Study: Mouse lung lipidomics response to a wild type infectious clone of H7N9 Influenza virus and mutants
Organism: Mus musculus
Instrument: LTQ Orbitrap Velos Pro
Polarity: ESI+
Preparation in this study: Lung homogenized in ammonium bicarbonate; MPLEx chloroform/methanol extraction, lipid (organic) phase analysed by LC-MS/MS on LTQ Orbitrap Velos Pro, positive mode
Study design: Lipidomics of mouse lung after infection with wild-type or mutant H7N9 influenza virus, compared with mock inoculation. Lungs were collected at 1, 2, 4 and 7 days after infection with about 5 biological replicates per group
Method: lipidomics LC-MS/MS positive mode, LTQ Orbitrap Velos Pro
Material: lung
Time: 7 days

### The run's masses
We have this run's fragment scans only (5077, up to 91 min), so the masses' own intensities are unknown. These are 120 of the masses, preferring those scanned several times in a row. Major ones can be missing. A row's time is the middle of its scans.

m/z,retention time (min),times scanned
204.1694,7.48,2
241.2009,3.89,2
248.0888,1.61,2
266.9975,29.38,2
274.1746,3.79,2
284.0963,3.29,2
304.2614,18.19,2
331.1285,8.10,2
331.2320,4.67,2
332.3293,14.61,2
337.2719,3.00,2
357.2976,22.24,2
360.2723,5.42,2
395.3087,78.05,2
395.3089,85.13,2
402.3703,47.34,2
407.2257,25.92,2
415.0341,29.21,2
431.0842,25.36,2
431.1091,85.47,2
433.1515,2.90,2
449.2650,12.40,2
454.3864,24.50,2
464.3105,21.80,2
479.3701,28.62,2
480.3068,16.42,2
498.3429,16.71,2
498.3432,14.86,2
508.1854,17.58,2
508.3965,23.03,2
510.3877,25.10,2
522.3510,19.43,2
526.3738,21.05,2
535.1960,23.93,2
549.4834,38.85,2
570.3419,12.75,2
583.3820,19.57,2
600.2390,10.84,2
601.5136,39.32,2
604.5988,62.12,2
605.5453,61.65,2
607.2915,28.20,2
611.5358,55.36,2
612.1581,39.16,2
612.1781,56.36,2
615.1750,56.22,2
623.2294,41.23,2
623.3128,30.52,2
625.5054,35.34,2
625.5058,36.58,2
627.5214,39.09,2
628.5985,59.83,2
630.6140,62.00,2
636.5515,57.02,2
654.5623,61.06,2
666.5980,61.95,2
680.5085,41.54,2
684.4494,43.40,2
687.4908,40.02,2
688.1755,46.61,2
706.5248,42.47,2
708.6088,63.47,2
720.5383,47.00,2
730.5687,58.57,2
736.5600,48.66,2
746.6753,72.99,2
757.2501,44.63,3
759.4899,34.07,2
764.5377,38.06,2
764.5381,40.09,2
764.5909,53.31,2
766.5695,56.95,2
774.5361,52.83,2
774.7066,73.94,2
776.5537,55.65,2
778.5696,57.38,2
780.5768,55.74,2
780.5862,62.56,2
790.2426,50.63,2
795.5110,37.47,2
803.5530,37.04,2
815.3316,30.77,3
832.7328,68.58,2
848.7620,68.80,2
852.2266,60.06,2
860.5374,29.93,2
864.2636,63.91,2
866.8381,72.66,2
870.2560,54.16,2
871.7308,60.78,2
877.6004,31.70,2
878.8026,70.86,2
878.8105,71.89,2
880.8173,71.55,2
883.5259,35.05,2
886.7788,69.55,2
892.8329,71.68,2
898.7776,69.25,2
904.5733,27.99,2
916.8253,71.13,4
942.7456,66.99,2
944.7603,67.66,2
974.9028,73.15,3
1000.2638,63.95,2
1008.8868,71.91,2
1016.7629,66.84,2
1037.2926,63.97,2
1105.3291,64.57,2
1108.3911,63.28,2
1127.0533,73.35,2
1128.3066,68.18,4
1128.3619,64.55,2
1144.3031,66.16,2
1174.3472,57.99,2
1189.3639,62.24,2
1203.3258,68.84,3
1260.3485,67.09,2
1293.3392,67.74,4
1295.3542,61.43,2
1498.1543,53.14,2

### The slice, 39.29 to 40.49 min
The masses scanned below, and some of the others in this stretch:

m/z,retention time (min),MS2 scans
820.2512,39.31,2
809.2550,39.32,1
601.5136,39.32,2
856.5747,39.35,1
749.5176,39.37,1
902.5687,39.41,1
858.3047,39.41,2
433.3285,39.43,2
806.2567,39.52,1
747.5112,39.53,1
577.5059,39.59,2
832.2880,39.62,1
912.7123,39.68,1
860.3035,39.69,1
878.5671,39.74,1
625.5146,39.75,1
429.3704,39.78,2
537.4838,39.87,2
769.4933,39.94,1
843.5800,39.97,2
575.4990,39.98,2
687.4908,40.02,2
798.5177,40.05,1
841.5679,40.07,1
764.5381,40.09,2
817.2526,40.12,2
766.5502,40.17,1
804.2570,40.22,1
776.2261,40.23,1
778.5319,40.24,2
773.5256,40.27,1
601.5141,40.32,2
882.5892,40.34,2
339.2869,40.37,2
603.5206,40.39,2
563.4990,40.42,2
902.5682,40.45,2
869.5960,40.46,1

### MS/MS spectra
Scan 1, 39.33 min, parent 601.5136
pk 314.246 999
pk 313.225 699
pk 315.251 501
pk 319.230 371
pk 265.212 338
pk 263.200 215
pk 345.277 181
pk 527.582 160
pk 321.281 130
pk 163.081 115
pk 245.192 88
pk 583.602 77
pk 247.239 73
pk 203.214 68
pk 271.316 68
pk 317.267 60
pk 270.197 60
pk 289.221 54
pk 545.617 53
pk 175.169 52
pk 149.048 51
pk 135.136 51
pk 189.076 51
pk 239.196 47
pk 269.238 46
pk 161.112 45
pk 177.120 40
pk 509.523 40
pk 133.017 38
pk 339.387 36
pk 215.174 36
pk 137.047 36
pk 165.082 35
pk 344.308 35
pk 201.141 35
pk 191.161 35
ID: Tentative composition C39H69O4+. This scan alone may not settle the call.

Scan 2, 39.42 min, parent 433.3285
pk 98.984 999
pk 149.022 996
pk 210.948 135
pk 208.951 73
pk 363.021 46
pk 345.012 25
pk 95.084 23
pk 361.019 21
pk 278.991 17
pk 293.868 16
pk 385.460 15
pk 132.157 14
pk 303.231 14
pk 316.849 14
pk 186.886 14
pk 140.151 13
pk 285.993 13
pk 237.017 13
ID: Tentative composition C27H45O4+. Much of the strong signal is not assigned to this ion.

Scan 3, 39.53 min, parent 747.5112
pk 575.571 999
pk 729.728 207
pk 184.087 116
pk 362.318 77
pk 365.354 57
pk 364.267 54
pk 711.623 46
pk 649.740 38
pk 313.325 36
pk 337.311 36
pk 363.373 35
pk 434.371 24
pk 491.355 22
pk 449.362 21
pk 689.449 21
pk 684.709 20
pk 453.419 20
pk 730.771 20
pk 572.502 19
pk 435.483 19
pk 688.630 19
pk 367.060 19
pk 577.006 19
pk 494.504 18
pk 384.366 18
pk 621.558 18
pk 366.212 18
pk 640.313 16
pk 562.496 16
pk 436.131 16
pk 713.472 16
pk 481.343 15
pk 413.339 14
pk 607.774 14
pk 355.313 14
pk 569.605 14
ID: Tentative composition C40H76O10P+. Another ion of the same compound would help confirm this. (p = 0.51)

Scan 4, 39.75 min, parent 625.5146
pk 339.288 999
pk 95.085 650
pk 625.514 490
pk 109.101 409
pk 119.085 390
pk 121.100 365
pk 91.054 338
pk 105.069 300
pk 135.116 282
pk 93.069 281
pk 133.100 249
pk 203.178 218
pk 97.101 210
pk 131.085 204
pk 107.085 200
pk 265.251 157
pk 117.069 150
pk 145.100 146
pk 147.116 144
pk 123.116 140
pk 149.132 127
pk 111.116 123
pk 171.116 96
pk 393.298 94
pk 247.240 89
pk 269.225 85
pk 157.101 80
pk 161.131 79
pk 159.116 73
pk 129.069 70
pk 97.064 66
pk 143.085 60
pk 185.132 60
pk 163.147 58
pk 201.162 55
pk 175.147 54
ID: Peaks explained: 339.288 C21H39O3+, 121.100 C9H13+, 119.085 C9H11+, 109.101 C8H13+, 95.085 C7H11+, 91.054 C7H7+. C41H69O4+; most likely C41H70O5 as [M+H-H2O]+. No structure assigned. (p = 0.98) Likely class: Glycerolipids.

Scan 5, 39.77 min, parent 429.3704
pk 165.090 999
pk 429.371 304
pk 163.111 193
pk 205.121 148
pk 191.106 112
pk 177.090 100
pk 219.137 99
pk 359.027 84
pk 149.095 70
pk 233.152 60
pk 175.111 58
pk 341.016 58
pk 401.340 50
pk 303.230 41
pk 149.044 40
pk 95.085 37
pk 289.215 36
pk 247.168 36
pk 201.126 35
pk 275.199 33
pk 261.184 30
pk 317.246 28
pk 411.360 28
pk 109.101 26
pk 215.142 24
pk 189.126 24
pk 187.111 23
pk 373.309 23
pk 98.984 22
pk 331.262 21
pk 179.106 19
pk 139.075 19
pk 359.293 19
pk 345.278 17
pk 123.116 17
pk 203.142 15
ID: Fragment formulas: 219.137 C14H19O2+, 205.121 C13H17O2+, 191.106 C12H15O2+, 177.090 C11H13O2+, 165.090 C10H13O2+, 163.111 C11H15O+. Ion formula C29H49O2+; adduct and structure open. (p = 0.99) Likely class: Prenol lipids.

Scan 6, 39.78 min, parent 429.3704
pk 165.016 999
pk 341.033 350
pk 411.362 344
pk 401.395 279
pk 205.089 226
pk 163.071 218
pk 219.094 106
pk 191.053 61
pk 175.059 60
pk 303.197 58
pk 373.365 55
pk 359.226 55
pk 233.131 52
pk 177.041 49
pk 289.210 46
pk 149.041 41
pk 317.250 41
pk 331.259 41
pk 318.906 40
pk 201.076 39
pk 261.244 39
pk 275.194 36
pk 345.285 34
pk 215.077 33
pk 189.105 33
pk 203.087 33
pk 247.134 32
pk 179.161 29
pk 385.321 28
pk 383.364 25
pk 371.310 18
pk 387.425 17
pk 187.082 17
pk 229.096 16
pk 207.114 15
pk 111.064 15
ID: Ion formula C29H49O2+; adduct and structure open. This scan alone may not settle the call. Much of the strong signal is not assigned to this ion.

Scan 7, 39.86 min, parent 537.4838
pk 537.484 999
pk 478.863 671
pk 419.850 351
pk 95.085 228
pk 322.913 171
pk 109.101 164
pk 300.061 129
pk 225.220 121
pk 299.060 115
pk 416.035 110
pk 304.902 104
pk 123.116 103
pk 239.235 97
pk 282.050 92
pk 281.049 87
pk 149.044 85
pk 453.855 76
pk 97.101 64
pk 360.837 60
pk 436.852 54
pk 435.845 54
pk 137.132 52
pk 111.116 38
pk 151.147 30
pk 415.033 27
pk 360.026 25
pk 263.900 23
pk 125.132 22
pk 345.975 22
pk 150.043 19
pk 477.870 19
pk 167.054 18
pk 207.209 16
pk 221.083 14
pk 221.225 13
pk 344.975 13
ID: Small ions: 137.132 C10H17+, 123.116 C9H15+, 109.101 C8H13+, 97.101 C7H13+, 95.085 C7H11+.

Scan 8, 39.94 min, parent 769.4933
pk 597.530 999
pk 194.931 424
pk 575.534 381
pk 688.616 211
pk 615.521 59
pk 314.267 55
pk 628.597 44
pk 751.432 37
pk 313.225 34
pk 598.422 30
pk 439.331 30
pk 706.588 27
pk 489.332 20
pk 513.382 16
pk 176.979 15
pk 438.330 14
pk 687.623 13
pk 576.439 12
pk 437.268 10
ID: Tentative composition C40H75NaO10P+. Another ion of the same compound would help confirm this.

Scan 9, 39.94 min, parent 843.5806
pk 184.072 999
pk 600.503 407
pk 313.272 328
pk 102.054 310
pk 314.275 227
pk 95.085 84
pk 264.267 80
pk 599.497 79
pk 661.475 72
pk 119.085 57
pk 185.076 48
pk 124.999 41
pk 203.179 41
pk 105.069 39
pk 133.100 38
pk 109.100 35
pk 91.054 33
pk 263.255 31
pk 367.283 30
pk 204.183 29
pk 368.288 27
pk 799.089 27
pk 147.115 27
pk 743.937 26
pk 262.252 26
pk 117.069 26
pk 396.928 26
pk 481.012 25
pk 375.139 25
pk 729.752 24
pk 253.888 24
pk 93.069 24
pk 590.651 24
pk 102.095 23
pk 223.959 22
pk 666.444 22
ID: Small ions: 119.085 C9H11+, 102.054 C4H8NO2+, 95.085 C7H11+.

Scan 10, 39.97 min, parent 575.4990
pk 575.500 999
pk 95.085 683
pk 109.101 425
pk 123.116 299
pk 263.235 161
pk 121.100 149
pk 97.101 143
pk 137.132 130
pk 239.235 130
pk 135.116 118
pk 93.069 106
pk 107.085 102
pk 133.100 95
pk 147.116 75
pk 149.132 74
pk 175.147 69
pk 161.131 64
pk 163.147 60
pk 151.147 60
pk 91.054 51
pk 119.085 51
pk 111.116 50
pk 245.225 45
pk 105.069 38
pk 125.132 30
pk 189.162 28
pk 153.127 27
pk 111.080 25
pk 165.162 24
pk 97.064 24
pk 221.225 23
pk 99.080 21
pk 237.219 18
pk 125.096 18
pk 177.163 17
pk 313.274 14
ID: Assigned product ions: 109.101 C8H13+, 95.085 C7H11+. Ion formula C37H67O4+; adduct and structure open. (p = 0.99) Likely class: Glycerolipids.

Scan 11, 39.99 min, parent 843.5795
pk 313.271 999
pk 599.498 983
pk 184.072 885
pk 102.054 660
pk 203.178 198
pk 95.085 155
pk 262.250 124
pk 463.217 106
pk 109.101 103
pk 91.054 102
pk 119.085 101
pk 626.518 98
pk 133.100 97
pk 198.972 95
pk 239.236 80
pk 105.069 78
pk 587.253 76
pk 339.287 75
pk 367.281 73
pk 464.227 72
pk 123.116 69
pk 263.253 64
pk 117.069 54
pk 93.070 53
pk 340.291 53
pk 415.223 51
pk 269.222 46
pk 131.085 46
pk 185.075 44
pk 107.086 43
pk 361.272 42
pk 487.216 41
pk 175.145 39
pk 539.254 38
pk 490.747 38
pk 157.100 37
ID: Small ions: 119.085 C9H11+, 109.101 C8H13+, 102.054 C4H8NO2+, 95.085 C7H11+, 91.054 C7H7+.

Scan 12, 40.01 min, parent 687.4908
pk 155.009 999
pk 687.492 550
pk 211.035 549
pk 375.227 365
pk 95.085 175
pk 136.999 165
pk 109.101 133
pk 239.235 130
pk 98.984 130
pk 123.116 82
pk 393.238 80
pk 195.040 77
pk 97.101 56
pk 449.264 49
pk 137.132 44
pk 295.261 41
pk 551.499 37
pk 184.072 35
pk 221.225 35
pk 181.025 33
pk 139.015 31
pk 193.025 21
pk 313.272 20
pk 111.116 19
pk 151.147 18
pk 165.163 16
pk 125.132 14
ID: Tentative formulas, best first: C38H72O8P+, score 0.86. Top candidate: [M+H]+ of C38H71O8P. Under C38H72O8P+: assigned ions: 375.227 C19H36O5P+, 211.035 C6H12O6P+, 155.009 C3H8O5P+.

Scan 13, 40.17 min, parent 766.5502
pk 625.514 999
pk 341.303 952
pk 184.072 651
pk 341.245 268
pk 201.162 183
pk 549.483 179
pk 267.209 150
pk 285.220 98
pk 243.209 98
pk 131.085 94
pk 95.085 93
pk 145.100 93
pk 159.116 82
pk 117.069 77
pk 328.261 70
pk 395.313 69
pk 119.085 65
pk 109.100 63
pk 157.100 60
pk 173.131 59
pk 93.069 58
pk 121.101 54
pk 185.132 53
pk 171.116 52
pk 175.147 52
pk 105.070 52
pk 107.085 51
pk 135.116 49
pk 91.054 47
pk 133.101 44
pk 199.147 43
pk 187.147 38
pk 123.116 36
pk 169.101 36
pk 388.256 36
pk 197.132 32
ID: Small ions: 159.116 C12H15+, 145.100 C11H13+, 131.085 C10H11+, 117.069 C9H9+, 95.085 C7H11+.

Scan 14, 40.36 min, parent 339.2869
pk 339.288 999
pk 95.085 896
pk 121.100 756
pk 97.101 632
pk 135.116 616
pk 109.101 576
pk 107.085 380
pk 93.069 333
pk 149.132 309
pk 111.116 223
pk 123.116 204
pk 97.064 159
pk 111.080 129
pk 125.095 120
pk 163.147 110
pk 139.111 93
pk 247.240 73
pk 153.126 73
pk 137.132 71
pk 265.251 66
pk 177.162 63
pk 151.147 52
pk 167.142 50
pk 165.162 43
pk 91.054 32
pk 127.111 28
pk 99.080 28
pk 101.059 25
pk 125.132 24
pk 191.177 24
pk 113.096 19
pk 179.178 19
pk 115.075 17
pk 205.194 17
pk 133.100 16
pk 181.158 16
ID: Ion formula C21H39O3+; adduct and structure open. (p = 1.00)

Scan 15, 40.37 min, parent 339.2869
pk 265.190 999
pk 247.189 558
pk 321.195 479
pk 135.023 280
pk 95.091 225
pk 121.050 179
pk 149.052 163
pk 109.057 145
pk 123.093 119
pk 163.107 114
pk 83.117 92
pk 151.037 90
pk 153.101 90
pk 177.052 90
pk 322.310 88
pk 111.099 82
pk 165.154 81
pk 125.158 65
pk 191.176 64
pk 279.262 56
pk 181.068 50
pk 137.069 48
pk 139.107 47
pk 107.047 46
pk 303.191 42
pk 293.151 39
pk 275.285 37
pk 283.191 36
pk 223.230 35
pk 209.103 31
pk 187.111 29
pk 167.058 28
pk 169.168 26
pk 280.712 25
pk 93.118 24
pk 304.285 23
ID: Ion formula C21H39O3+; adduct and structure open. This scan alone may not settle the call. Much of the strong signal is not assigned to this ion.

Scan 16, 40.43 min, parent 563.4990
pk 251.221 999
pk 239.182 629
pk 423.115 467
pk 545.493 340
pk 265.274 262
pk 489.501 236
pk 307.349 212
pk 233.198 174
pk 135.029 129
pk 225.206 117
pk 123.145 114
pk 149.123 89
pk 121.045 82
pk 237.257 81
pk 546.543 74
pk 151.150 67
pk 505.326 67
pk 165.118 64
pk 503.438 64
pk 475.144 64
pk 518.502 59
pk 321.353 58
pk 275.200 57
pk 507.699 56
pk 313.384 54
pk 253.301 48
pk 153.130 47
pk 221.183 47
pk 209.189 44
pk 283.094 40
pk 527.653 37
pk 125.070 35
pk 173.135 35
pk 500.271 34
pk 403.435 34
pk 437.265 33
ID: Ion formula C36H67O4+; adduct and structure open. This scan alone may not settle the call.

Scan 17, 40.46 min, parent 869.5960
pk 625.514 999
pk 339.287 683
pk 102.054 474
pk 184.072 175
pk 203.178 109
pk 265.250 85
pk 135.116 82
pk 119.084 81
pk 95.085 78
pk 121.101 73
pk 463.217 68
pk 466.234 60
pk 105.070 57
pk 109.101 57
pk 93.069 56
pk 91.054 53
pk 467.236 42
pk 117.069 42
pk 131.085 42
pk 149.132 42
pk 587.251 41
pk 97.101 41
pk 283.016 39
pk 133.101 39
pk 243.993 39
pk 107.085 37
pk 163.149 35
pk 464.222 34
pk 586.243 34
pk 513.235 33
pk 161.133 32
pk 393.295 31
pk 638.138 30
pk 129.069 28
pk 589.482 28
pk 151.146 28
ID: Small ions: 135.116 C10H15+, 121.101 C9H13+, 105.070 C8H9+, 102.054 C4H8NO2+, 95.085 C7H11+.

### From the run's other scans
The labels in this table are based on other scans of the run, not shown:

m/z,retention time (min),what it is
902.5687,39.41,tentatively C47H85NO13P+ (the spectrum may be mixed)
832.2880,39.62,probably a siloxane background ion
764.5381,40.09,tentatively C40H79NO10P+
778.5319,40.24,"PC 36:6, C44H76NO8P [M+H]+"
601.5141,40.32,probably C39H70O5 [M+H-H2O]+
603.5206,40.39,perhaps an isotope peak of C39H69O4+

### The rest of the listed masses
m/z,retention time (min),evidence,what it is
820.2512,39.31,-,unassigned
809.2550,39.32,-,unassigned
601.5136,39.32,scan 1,tentatively C39H69O4+
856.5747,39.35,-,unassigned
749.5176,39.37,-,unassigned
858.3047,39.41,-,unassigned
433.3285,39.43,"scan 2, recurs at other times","tentatively C27H45O4+ (the spectrum may be mixed) (perhaps background, or a peak's tail)"
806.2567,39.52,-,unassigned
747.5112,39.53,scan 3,tentatively C40H76O10P+
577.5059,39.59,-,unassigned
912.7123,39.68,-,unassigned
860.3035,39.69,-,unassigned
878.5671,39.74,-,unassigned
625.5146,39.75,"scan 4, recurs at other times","probably C41H70O5 [M+H-H2O]+ (perhaps background, or a peak's tail)"
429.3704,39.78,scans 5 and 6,C29H49O2+
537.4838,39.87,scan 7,unassigned
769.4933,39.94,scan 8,tentatively C40H75NaO10P+
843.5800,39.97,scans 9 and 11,unassigned
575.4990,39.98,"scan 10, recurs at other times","C37H67O4+ (perhaps background, or a peak's tail)"
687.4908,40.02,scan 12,unassigned
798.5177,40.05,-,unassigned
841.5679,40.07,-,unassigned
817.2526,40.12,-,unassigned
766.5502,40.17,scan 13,unassigned
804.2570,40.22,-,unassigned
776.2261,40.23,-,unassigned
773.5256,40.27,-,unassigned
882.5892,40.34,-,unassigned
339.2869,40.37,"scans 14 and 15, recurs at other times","C21H39O3+ (perhaps background, or a peak's tail)"
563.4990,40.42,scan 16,probably C36H67O4+
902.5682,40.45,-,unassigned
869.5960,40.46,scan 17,unassigned